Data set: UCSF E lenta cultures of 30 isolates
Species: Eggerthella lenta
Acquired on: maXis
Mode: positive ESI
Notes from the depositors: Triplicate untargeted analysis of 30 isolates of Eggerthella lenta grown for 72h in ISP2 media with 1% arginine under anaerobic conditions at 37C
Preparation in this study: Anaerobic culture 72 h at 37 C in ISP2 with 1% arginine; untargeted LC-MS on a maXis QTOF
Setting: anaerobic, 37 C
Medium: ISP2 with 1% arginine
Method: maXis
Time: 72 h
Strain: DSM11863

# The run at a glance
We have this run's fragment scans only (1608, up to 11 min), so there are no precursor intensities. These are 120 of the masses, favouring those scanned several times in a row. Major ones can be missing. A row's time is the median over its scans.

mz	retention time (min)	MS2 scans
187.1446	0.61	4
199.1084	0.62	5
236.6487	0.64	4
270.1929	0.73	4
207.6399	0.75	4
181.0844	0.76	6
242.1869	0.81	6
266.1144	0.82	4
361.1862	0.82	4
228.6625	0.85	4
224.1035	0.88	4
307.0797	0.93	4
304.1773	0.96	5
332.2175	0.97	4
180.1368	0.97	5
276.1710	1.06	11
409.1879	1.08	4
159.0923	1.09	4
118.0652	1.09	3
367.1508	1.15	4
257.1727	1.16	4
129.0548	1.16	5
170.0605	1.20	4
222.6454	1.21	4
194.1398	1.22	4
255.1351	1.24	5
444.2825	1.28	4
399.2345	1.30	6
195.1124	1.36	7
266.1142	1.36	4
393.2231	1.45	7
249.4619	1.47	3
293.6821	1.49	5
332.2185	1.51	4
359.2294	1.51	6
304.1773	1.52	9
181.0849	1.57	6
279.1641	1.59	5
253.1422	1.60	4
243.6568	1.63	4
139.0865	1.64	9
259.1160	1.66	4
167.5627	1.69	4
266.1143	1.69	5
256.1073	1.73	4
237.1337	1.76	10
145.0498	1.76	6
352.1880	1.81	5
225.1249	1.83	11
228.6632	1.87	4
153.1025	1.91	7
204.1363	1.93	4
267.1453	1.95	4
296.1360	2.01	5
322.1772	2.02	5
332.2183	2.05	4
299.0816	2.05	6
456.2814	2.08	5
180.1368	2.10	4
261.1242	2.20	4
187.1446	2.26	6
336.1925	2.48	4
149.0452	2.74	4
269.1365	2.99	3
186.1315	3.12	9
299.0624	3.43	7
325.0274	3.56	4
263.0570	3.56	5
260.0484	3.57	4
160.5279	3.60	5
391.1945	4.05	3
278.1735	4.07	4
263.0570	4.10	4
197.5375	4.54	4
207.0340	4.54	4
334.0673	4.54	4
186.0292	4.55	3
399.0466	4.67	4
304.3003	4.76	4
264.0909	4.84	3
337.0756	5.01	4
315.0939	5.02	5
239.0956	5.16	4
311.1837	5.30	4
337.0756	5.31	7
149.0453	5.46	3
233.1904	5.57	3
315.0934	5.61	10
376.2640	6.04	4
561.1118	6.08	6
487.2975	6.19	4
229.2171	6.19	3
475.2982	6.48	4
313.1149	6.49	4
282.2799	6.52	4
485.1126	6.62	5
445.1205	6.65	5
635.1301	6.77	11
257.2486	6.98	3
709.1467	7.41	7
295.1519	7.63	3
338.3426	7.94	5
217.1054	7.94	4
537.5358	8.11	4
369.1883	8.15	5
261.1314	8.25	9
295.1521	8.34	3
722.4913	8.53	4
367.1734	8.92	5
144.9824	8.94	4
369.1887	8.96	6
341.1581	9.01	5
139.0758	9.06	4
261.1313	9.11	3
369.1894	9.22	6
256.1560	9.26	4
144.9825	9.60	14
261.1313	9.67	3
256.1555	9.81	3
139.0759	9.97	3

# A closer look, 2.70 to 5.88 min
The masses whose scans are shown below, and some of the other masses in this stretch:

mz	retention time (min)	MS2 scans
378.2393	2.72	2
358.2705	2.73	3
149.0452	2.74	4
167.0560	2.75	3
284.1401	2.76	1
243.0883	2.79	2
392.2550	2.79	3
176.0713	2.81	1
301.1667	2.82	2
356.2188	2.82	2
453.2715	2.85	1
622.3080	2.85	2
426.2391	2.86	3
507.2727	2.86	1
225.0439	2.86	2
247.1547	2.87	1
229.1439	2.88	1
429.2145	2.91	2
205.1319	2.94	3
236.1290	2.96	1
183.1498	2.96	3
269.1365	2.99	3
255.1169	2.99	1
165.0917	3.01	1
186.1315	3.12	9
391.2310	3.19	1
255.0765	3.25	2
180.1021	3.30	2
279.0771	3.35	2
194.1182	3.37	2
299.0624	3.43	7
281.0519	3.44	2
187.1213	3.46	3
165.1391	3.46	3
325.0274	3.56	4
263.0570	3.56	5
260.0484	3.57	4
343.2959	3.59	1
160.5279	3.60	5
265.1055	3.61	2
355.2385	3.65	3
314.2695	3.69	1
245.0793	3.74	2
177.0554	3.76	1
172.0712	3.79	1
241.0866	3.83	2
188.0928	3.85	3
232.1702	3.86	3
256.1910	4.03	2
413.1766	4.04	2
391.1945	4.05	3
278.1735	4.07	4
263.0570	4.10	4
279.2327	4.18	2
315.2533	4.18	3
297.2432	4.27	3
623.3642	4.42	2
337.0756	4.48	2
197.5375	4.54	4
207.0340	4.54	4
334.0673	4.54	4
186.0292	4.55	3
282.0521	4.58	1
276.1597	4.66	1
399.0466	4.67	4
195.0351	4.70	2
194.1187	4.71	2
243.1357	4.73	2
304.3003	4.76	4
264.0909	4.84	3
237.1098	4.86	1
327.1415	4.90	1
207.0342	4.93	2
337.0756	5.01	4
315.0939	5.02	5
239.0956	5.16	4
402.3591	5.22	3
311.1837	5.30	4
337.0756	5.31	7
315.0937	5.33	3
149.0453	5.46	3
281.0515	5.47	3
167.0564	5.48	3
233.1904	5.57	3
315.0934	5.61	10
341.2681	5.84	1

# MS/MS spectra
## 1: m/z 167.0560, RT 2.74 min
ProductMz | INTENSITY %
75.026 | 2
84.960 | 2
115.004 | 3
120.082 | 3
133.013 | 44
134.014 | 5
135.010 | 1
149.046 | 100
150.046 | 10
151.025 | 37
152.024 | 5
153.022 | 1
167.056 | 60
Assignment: Composition C6H15OS2+; not identified further. Another ion of the same compound would help confirm this. Estimated probability 0.93.
Annotated peaks: 133.013 C5H9S2+; 149.046 C6H13S2+ (H2O lost); 151.025 C5H11OS2+ (CH4 lost); 167.056 C6H15OS2+ (precursor)

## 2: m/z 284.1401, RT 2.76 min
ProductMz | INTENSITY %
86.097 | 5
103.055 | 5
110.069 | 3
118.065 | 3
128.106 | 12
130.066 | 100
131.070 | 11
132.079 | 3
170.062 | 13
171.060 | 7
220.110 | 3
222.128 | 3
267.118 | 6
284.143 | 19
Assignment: [M+H]+ of C16H17N3O2: cyclo(L-Trp-L-Pro), O=C1NC(Cc2c[nH]c3ccccc23)C(=O)N2CCCC12, or an isomer much like it. Estimated probability 0.91. Likely class: Carboxylic acids and derivatives. This scan alone may not settle the call.
Annotated peaks: 86.097 C5H12N+; 103.055 C8H7+; 130.066 C9H8N+; 284.143 C16H18N3O2+ (precursor)

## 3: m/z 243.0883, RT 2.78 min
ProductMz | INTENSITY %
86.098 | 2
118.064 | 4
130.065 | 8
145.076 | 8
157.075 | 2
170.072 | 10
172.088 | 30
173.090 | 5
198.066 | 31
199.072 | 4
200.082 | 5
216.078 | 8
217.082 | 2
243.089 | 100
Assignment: Formula C12H10N4O2, ion [M+H]+. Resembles lumichrome (Cc1cc2nc3[nH]c(=O)[nH]c(=O)c3nc2cc1C) but not peak for peak; possibly an isomer.
Annotated peaks: 118.064 C8H8N+; 130.065 C9H8N+; 145.076 C9H9N2+ (C3H2N2O2 lost); 157.075 C10H9N2+ (C2H2N2O2 lost); 170.072 C10H8N3+ (C2H3NO2 lost); 172.088 C10H10N3+ (C2HNO2 lost); 198.066 C11H8N3O+ (CH3NO lost); 200.082 C11H10N3O+ (HNCO lost); 216.078 C11H10N3O2+ (HCN lost); 243.089 C12H11N4O2+ (precursor)

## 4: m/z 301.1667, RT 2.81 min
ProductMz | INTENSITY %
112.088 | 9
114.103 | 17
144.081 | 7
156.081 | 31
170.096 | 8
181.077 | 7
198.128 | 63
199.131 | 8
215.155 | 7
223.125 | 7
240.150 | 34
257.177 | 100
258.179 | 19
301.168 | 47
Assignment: Ion formula probably C16H21N4O2+. Estimated probability 0.58.
Annotated peaks: 112.088 C5H10N3+; 114.103 C5H12N3+; 144.081 C10H10N+; 156.081 C11H10N+; 170.096 C12H12N+; 181.077 C12H9N2+; 198.128 C14H16N+; 215.155 C14H19N2+ (C2H2N2O2 lost); 240.150 C15H18N3+ (CH3NO2 lost); 257.177 C15H21N4+ (CO2 lost); 301.168 C16H21N4O2+ (precursor)

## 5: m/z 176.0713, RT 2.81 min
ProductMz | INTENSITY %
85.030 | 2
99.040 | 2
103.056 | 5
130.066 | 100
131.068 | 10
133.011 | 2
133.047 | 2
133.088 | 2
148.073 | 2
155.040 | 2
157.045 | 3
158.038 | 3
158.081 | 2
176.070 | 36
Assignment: Ion C10H10NO2+, likely [M+H]+ of C10H9NO2; structure open. This scan alone may not settle the call. Estimated probability 0.89.
Annotated peaks: 130.066 C9H8N+ (CH2O2 lost); 176.070 C10H10NO2+ (precursor)
Structure candidates for C10H9NO2 [M+H]+, most likely first: 0.26 Indole-3-acetic acid, O=C(O)Cc1c[nH]c2ccccc12; 0.74 not listed

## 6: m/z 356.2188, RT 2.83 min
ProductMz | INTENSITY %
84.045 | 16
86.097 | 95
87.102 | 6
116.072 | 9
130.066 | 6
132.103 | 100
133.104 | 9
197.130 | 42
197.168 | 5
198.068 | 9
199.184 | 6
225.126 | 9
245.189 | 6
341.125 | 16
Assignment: Ion C17H30N3O5+, likely [M+H]+ of C17H29N3O5; structure open. Estimated probability 0.84.
Annotated peaks: 84.045 C4H6NO+; 86.097 C5H12N+; 116.072 C5H10NO2+; 130.066 C9H8N+; 132.103 C6H14NO2+; 197.130 C10H17N2O2+

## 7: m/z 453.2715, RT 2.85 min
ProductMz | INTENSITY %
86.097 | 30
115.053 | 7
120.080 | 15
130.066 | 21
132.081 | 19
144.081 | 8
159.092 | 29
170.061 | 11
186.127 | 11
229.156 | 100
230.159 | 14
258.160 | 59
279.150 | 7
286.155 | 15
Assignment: Ion C22H37N4O6+, likely [M+H]+ of C22H36N4O6; structure open. Estimated probability 0.78.
Annotated peaks: 86.097 C5H12N+; 130.066 C9H8N+; 132.081 C9H10N+; 144.081 C10H10N+; 159.092 C10H11N2+; 170.061 C11H8NO+; 186.127 C13H16N+; 229.156 C11H21N2O3+; 258.160 C15H20N3O+

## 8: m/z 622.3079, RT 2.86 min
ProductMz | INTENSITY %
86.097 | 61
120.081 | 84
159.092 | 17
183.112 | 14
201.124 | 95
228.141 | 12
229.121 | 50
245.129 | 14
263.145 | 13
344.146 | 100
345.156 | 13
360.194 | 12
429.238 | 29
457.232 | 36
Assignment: Ion C29H44N5O10+, likely [M+H]+ of C29H43N5O10; structure open. Estimated probability 0.95.
Annotated peaks: 86.097 C5H12N+; 120.081 C8H10N+; 159.092 C10H11N2+; 183.112 C9H15N2O2+; 201.124 C9H17N2O3+; 229.121 C13H15N3O+•; 245.129 C14H17N2O2+; 263.145 C19H19O+; 344.146 C14H22N3O7+

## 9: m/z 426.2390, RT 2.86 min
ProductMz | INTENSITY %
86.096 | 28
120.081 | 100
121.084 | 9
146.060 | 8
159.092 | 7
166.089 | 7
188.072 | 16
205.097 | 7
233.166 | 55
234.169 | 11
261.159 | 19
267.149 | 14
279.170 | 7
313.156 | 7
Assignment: Ion C24H32N3O4+, likely [M+H]+ of C24H31N3O4; structure open. Estimated probability 0.96. Likely class: Polypeptides.
Annotated peaks: 86.096 C5H12N+; 120.081 C8H10N+; 146.060 C9H8NO+; 159.092 C10H11N2+; 188.072 C11H10NO2+; 205.097 C11H13N2O2+; 233.166 C14H21N2O+; 261.159 C15H21N2O2+; 267.149 C17H19N2O+; 279.170 C15H23N2O3+; 313.156 C18H21N2O3+
Structure candidates for C24H31N3O4 [M+H]+, most likely first: 0.25 Phe-Leu-Phe, CC(C)CC(NC(=O)C(N)Cc1ccccc1)C(=O)NC(Cc1ccccc1)C(=O)O; 0.14 Leu-Phe-Phe, CC(C)CC(N)C(=O)NC(Cc1ccccc1)C(=O)NC(Cc1ccccc1)C(=O)O; 0.04 Phe-Phe-Leu, CC(C)CC(NC(=O)C(Cc1ccccc1)NC(=O)C(N)Cc1ccccc1)C(=O)O; 0.03 Phe-Ile-Phe, CCC(C)C(NC(=O)C(N)Cc1ccccc1)C(=O)NC(Cc1ccccc1)C(=O)O; 0.54 not listed

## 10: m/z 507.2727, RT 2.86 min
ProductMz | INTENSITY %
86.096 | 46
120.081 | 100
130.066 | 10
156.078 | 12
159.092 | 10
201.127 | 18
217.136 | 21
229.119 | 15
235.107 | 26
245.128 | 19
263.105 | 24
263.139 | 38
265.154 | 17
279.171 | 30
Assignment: By mass alone: 159.092 C10H11N2+, 130.066 C9H8N+, 120.081 C8H10N+, 86.096 C5H12N+. Commonly read as 120.081 (phenylalanine immonium), 86.096 (leucine or isoleucine immonium), though other structures fit.

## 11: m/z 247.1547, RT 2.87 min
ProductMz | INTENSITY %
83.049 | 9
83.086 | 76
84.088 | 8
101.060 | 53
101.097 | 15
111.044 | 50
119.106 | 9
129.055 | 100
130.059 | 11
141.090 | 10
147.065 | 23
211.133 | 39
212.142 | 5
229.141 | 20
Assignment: Ion C12H23O5+, likely [M+H]+ of C12H22O5; structure open. Estimated probability 0.97.
Annotated peaks: 83.049 C5H7O+; 83.086 C6H11+; 101.060 C5H9O2+; 101.097 C6H13O+; 111.044 C6H7O2+; 119.106 C6H15O2+; 129.055 C6H9O3+; 141.090 C8H13O2+; 147.065 C6H11O4+; 211.133 C12H19O3+ (2 H2O lost)
Structure candidates for C12H22O5 [M+H]+, most likely first: 0.06 6-(6-hydroxyhexoxy)-6-oxohexanoic acid, O=C(O)CCCCC(=O)OCCCCCCO (in silico); 0.06 6-(3-hydroxyhexoxy)-6-oxohexanoic acid, CCCC(O)CCOC(=O)CCCCC(=O)O; 0.04 6-(4-hydroxyhexoxy)-6-oxohexanoic acid, CCC(O)CCCOC(=O)CCCCC(=O)O; 0.04 6-(2-hydroxyhexoxy)-6-oxohexanoic acid, CCCCC(O)COC(=O)CCCCC(=O)O; 0.80 not listed

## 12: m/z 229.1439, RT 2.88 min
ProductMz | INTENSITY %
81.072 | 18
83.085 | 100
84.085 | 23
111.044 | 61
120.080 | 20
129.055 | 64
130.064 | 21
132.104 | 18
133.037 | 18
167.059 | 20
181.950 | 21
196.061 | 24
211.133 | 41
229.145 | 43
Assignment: Mass differences fit H2O to 211.133, C6H10O4 to 83.085. By mass alone: 83.085 C6H11+.

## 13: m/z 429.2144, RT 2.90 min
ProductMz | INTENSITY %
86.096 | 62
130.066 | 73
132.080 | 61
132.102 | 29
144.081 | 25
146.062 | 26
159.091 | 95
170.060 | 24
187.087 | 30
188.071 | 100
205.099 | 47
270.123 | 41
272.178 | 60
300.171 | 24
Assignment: Ion C22H29N4O5+, likely [M+H]+ of C22H28N4O5; structure open. This scan alone may not settle the call. Estimated probability 0.90.
Annotated peaks: 86.096 C5H12N+; 130.066 C9H8N+; 132.080 C9H10N+; 132.102 C6H14NO2+; 144.081 C10H10N+; 159.091 C10H11N2+; 170.060 C11H8NO+; 187.087 C11H11N2O+; 188.071 C11H10NO2+; 205.099 C11H13N2O2+; 270.123 C15H16N3O2+; 300.171 C17H22N3O2+
Structure candidates for C22H28N4O5 [M+H]+, most likely first: 0.08 CC(C)CC(NC(=O)C(Cc1c[nH]c2ccccc12)NC(=O)C1CCC(=O)N1)C(=O)O (in silico); 0.05 CCC(C)C(NC(=O)C(Cc1c[nH]c2ccccc12)NC(=O)C1CCC(=O)N1)C(=O)O (in silico); 0.87 not listed

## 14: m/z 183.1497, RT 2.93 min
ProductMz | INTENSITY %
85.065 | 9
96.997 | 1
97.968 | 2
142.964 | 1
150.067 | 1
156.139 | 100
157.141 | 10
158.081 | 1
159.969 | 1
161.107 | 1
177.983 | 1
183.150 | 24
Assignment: Ion C10H19N2O+, likely [M+H]+ of C10H18N2O; structure open. Estimated probability 0.96.
Annotated peaks: 85.065 C5H9O+ (C5H10N2 lost); 156.139 C9H18NO+ (HCN lost); 183.150 C10H19N2O+ (precursor)

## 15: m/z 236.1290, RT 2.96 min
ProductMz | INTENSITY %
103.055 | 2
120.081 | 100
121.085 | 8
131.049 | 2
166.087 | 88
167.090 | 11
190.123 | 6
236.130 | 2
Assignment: Phe-C4:0, C13H17NO3, [M+H]+, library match (level 2). SMILES CCCC(=O)NC(Cc1ccccc1)C(=O)O.
Annotated peaks: 103.055 C8H7+; 120.081 C8H10N+ phenylalanine immonium; 131.049 C9H7O+; 166.087 C9H12NO2+ from *NC(Cc1ccccc1)C(=O)O; 190.123 C12H16NO+ (CH2O2 lost); 236.130 C13H18NO3+ (precursor)

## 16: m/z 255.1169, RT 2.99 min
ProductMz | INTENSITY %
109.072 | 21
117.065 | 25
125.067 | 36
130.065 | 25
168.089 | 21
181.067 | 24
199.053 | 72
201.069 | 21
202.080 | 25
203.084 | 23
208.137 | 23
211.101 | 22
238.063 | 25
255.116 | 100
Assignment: Mass differences fit C4H8 to 199.053.

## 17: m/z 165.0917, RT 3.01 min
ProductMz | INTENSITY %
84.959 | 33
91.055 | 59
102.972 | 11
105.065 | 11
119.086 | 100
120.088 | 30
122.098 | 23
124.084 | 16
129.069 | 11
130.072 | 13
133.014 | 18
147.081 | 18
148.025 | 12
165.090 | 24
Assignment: Composition C10H13O2+; not identified further. Estimated probability 0.97.
Annotated peaks: 91.055 C7H7+ (C3H6O2 lost); 119.086 C9H11+ (CH2O2 lost); 129.069 C10H9+ (2 H2O lost); 147.081 C10H11O+ (H2O lost); 165.090 C10H13O2+ (precursor)

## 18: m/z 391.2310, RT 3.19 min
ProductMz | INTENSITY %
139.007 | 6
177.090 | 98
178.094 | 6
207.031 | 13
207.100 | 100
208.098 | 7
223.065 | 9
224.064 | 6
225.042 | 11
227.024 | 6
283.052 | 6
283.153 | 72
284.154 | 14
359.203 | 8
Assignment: [M+H]+ of C15H30N6O6. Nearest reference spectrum Hexa(methoxymethyl)melamine, COCN(COC)c1nc(N(COC)COC)nc(N(COC)COC)n1; the fit is partial, so an isomer is as likely.
Annotated peaks: 207.100 C8H11N6O+; 208.098 C11H14NO3+; 283.153 C13H21N3O4+•; 359.203 C14H27N6O5+ (CH4O lost)

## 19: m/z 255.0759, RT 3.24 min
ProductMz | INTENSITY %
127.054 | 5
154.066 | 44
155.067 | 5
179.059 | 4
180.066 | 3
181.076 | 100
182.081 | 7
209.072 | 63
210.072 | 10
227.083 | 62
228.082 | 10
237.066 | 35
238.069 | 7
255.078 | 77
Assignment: Ion C14H11N2O3+, likely [M+H]+ of C14H10N2O3; structure open. Estimated probability 0.96.
Annotated peaks: 127.054 C10H7+; 154.066 C11H8N+; 181.076 C12H9N2+ (C2H2O3 lost); 209.072 C13H9N2O+ (CH2O2 lost); 227.083 C13H11N2O2+ (CO lost); 237.066 C14H9N2O2+ (H2O lost); 255.078 C14H11N2O3+ (precursor)
Structure candidates for C14H10N2O3 [M+H]+, most likely first: 0.15 9H-Pyrido(3,4-b)indole-3-carboxylic acid, 1-acetyl-, CC(=O)c1nc(C(=O)O)cc2c1[nH]c1ccccc12; 0.10 O=C(O)c1cc2c([nH]c3ccccc32)c(C=CO)n1 (in silico); 0.75 not listed

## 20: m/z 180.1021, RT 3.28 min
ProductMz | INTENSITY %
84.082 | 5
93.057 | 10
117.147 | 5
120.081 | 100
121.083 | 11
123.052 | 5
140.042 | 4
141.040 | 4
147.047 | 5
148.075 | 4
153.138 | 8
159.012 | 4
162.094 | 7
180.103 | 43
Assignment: Ion C10H14NO2+, likely [M+H]+ of C10H13NO2; structure open. Estimated probability 0.95.
Annotated peaks: 120.081 C8H10N+ (C2H4O2 lost); 180.103 C10H14NO2+ (precursor)

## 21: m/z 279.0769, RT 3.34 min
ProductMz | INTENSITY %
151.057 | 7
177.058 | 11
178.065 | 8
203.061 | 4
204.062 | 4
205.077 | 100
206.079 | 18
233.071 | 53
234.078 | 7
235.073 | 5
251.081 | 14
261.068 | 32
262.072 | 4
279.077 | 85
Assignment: Ion C16H11N2O3+, likely [M+H]+ of C16H10N2O3; structure open. Estimated probability 0.95.
Annotated peaks: 177.058 C13H7N+•; 178.065 C13H8N+; 205.077 C14H9N2+ (C2H2O3 lost); 233.071 C15H9N2O+ (CH2O2 lost); 251.081 C15H11N2O2+ (CO lost); 261.068 C16H9N2O2+ (H2O lost); 279.077 C16H11N2O3+ (precursor)
Structure candidates for C16H10N2O3 [M+H]+, most likely first: 0.34 1-(furan-3-yl)-9H-pyrido[3,4-b]indole-3-carboxylic acid, O=C(O)c1cc2c([nH]c3ccccc32)c(-c2ccoc2)n1; 0.08 Dehydroxymethylflazine, O=C(O)c1cc2c([nH]c3ccccc32)c(-c2ccco2)n1; 0.05 11-oxo-5,10-dihydroindolo[3,2-b]quinoline-9-carboxylic acid, O=C(O)c1cccc2c1[nH]c1c(=O)c3ccccc3[nH]c12; 0.04 O=C(O)c1ccnc2cc(-c3cc4ccccc4o3)[nH]c12; 0.49 not listed

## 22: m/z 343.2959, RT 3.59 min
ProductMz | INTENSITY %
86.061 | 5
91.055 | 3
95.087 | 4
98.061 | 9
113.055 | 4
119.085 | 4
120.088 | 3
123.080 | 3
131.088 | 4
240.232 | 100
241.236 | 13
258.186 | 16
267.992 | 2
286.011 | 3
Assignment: Composition C19H39N2O3+; not identified further. Estimated probability 0.94.
Annotated peaks: 86.061 C4H8NO+; 98.061 C5H8NO+; 119.085 C9H11+; 240.232 C15H30NO+

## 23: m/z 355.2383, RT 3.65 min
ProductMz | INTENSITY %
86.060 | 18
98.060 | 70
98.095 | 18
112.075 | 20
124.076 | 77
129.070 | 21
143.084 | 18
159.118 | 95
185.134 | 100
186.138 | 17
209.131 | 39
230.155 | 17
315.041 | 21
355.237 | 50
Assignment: Composition C22H31N2O2+; not identified further. Estimated probability 0.94.
Annotated peaks: 86.060 C4H8NO+; 98.060 C5H8NO+; 112.075 C6H10NO+; 124.076 C7H10NO+; 129.070 C10H9+; 159.118 C12H15+; 185.134 C14H17+; 230.155 C15H20NO+; 355.237 C22H31N2O2+ (precursor)

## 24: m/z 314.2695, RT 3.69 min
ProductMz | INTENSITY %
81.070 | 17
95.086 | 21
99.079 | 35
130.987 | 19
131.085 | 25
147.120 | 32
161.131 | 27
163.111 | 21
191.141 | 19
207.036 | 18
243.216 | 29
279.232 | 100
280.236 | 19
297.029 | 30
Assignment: Tentatively the lipid FA 18:2;O (C18H32O3, [M+NH4]+). Much of the strong signal is not assigned to this ion.

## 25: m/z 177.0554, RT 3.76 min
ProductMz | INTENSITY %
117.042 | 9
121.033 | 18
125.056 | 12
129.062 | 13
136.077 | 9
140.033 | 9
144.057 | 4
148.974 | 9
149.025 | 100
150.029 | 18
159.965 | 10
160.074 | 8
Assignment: Composition C10H9O3+; not identified further. This scan alone may not settle the call. Much of the strong signal is not assigned to this ion.

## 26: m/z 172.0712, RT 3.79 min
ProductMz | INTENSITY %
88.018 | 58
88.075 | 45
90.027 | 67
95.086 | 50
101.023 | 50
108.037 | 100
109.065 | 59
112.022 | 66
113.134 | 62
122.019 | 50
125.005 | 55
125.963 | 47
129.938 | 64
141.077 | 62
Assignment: By mass alone: 101.023 C4H5O3+, 88.075 C4H10NO+.

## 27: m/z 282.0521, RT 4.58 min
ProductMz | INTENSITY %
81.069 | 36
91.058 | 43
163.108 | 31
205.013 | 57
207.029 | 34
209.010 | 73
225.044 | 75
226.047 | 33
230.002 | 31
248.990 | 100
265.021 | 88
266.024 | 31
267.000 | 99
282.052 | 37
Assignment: No annotation.

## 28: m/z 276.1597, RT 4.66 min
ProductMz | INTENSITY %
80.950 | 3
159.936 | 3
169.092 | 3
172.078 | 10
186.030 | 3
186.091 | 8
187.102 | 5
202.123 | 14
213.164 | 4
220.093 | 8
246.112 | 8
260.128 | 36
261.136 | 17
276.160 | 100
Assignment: Composition C16H22NO3+; not identified further. Estimated probability 0.97.
Annotated peaks: 186.091 C12H12NO+ (C4H10O2 lost); 202.123 C13H16NO+ (C3H6O2 lost); 246.112 C14H16NO3+ (C2H6 lost); 260.128 C15H18NO3+ (CH4 lost); 261.136 C15H19NO3+•; 276.160 C16H22NO3+ (precursor)

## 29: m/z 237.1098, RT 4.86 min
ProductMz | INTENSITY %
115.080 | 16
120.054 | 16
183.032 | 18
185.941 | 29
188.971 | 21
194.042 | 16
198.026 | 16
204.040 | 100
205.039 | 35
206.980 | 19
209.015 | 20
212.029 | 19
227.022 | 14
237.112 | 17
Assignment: Unassigned.

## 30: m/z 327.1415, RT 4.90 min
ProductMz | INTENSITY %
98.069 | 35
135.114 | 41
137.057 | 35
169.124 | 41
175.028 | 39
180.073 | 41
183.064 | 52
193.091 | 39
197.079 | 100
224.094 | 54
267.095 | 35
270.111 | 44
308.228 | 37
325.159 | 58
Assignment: Ion formula probably C14H24NaO7+. This spectrum alone may not be enough to confirm it. Much of the strong signal is not assigned to this ion.

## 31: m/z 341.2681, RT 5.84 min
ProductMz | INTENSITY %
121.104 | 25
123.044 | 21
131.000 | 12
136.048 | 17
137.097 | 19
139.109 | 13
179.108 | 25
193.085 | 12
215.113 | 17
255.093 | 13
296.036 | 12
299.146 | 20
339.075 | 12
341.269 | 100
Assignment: No annotation.

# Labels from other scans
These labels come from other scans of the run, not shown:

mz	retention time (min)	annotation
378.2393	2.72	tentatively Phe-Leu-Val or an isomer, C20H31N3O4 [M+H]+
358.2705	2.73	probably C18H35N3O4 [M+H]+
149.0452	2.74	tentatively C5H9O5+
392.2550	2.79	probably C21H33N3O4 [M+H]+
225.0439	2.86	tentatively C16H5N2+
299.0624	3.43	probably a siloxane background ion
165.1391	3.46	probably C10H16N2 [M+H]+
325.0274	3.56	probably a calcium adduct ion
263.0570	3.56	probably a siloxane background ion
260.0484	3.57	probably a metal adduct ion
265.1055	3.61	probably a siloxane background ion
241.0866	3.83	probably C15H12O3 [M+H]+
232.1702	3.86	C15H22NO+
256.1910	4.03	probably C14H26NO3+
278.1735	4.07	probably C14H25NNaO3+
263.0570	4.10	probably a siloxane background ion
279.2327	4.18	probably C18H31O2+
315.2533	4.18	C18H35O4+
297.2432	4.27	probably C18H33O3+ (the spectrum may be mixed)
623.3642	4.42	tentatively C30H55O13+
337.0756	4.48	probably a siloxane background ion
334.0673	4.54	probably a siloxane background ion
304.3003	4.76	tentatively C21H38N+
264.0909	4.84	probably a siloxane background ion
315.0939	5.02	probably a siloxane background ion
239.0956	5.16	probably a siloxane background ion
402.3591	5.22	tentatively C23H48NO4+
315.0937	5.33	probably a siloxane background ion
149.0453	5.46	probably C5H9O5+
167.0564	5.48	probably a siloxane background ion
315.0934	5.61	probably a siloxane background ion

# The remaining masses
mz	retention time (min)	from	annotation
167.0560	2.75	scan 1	probably C6H15OS2+
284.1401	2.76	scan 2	likely cyclo(L-Trp-L-Pro) or an isomer, C16H17N3O2 [M+H]+
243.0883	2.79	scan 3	tentatively lumichrome or an isomer, C12H10N4O2 [M+H]+
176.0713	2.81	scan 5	probably C10H9NO2 [M+H]+
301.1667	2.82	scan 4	tentatively C16H21N4O2+
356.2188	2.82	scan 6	probably C17H29N3O5 [M+H]+
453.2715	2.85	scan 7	probably C22H36N4O6 [M+H]+
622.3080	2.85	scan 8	probably C29H43N5O10 [M+H]+
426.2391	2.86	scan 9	probably C24H31N3O4 [M+H]+
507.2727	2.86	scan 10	not assigned
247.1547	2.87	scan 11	probably C12H22O5 [M+H]+
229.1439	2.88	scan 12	not assigned
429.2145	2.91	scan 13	probably C22H28N4O5 [M+H]+
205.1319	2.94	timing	probably [M+Na]+ of the molecule that gives 183.1498 (C10H18N2O)
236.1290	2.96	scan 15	putatively Phe-C4:0, C13H17NO3 [M+H]+
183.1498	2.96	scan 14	probably C10H18N2O [M+H]+
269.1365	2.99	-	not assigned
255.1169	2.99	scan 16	not assigned
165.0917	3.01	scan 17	C10H13O2+
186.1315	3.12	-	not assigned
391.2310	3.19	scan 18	tentatively Hexa(methoxymethyl)melamine or an isomer, C15H30N6O6 [M+H]+, usually a lab contaminant
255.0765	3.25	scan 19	probably C14H10N2O3 [M+H]+
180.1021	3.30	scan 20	probably C10H13NO2 [M+H]+
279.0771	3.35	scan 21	probably C16H10N2O3 [M+H]+
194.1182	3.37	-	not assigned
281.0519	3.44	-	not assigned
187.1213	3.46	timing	probably [M+Na]+ of the molecule that gives 165.1391 (C10H16N2)
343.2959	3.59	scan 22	C19H39N2O3+
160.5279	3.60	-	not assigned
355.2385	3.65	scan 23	C22H31N2O2+
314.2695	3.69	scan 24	tentatively FA 18:2;O, C18H32O3 [M+NH4]+ (the spectrum may be mixed)
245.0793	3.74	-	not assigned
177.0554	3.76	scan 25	probably C10H9O3+ (the spectrum may be mixed)
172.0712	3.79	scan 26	not assigned
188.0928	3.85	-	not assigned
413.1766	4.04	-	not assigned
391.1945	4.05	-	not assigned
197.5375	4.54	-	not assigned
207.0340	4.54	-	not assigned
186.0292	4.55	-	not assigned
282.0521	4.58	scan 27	not assigned
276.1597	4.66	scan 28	C16H22NO3+
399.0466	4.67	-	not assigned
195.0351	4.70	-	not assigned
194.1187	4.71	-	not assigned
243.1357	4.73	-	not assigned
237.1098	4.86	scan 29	not assigned
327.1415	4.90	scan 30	tentatively C14H24NaO7+ (the spectrum may be mixed)
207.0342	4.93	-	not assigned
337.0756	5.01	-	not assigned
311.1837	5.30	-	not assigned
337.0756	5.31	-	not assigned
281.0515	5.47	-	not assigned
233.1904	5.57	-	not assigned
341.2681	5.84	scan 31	not assigned

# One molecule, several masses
- At 2.96 min, 2 masses probably come from one molecule, C10H18N2O: 183.1498 [M+H]+ and 205.1319 [M+Na]+.
- At 3.46 min, 2 masses probably come from one molecule, C10H16N2: 165.1391 [M+H]+ and 187.1213 [M+Na]+.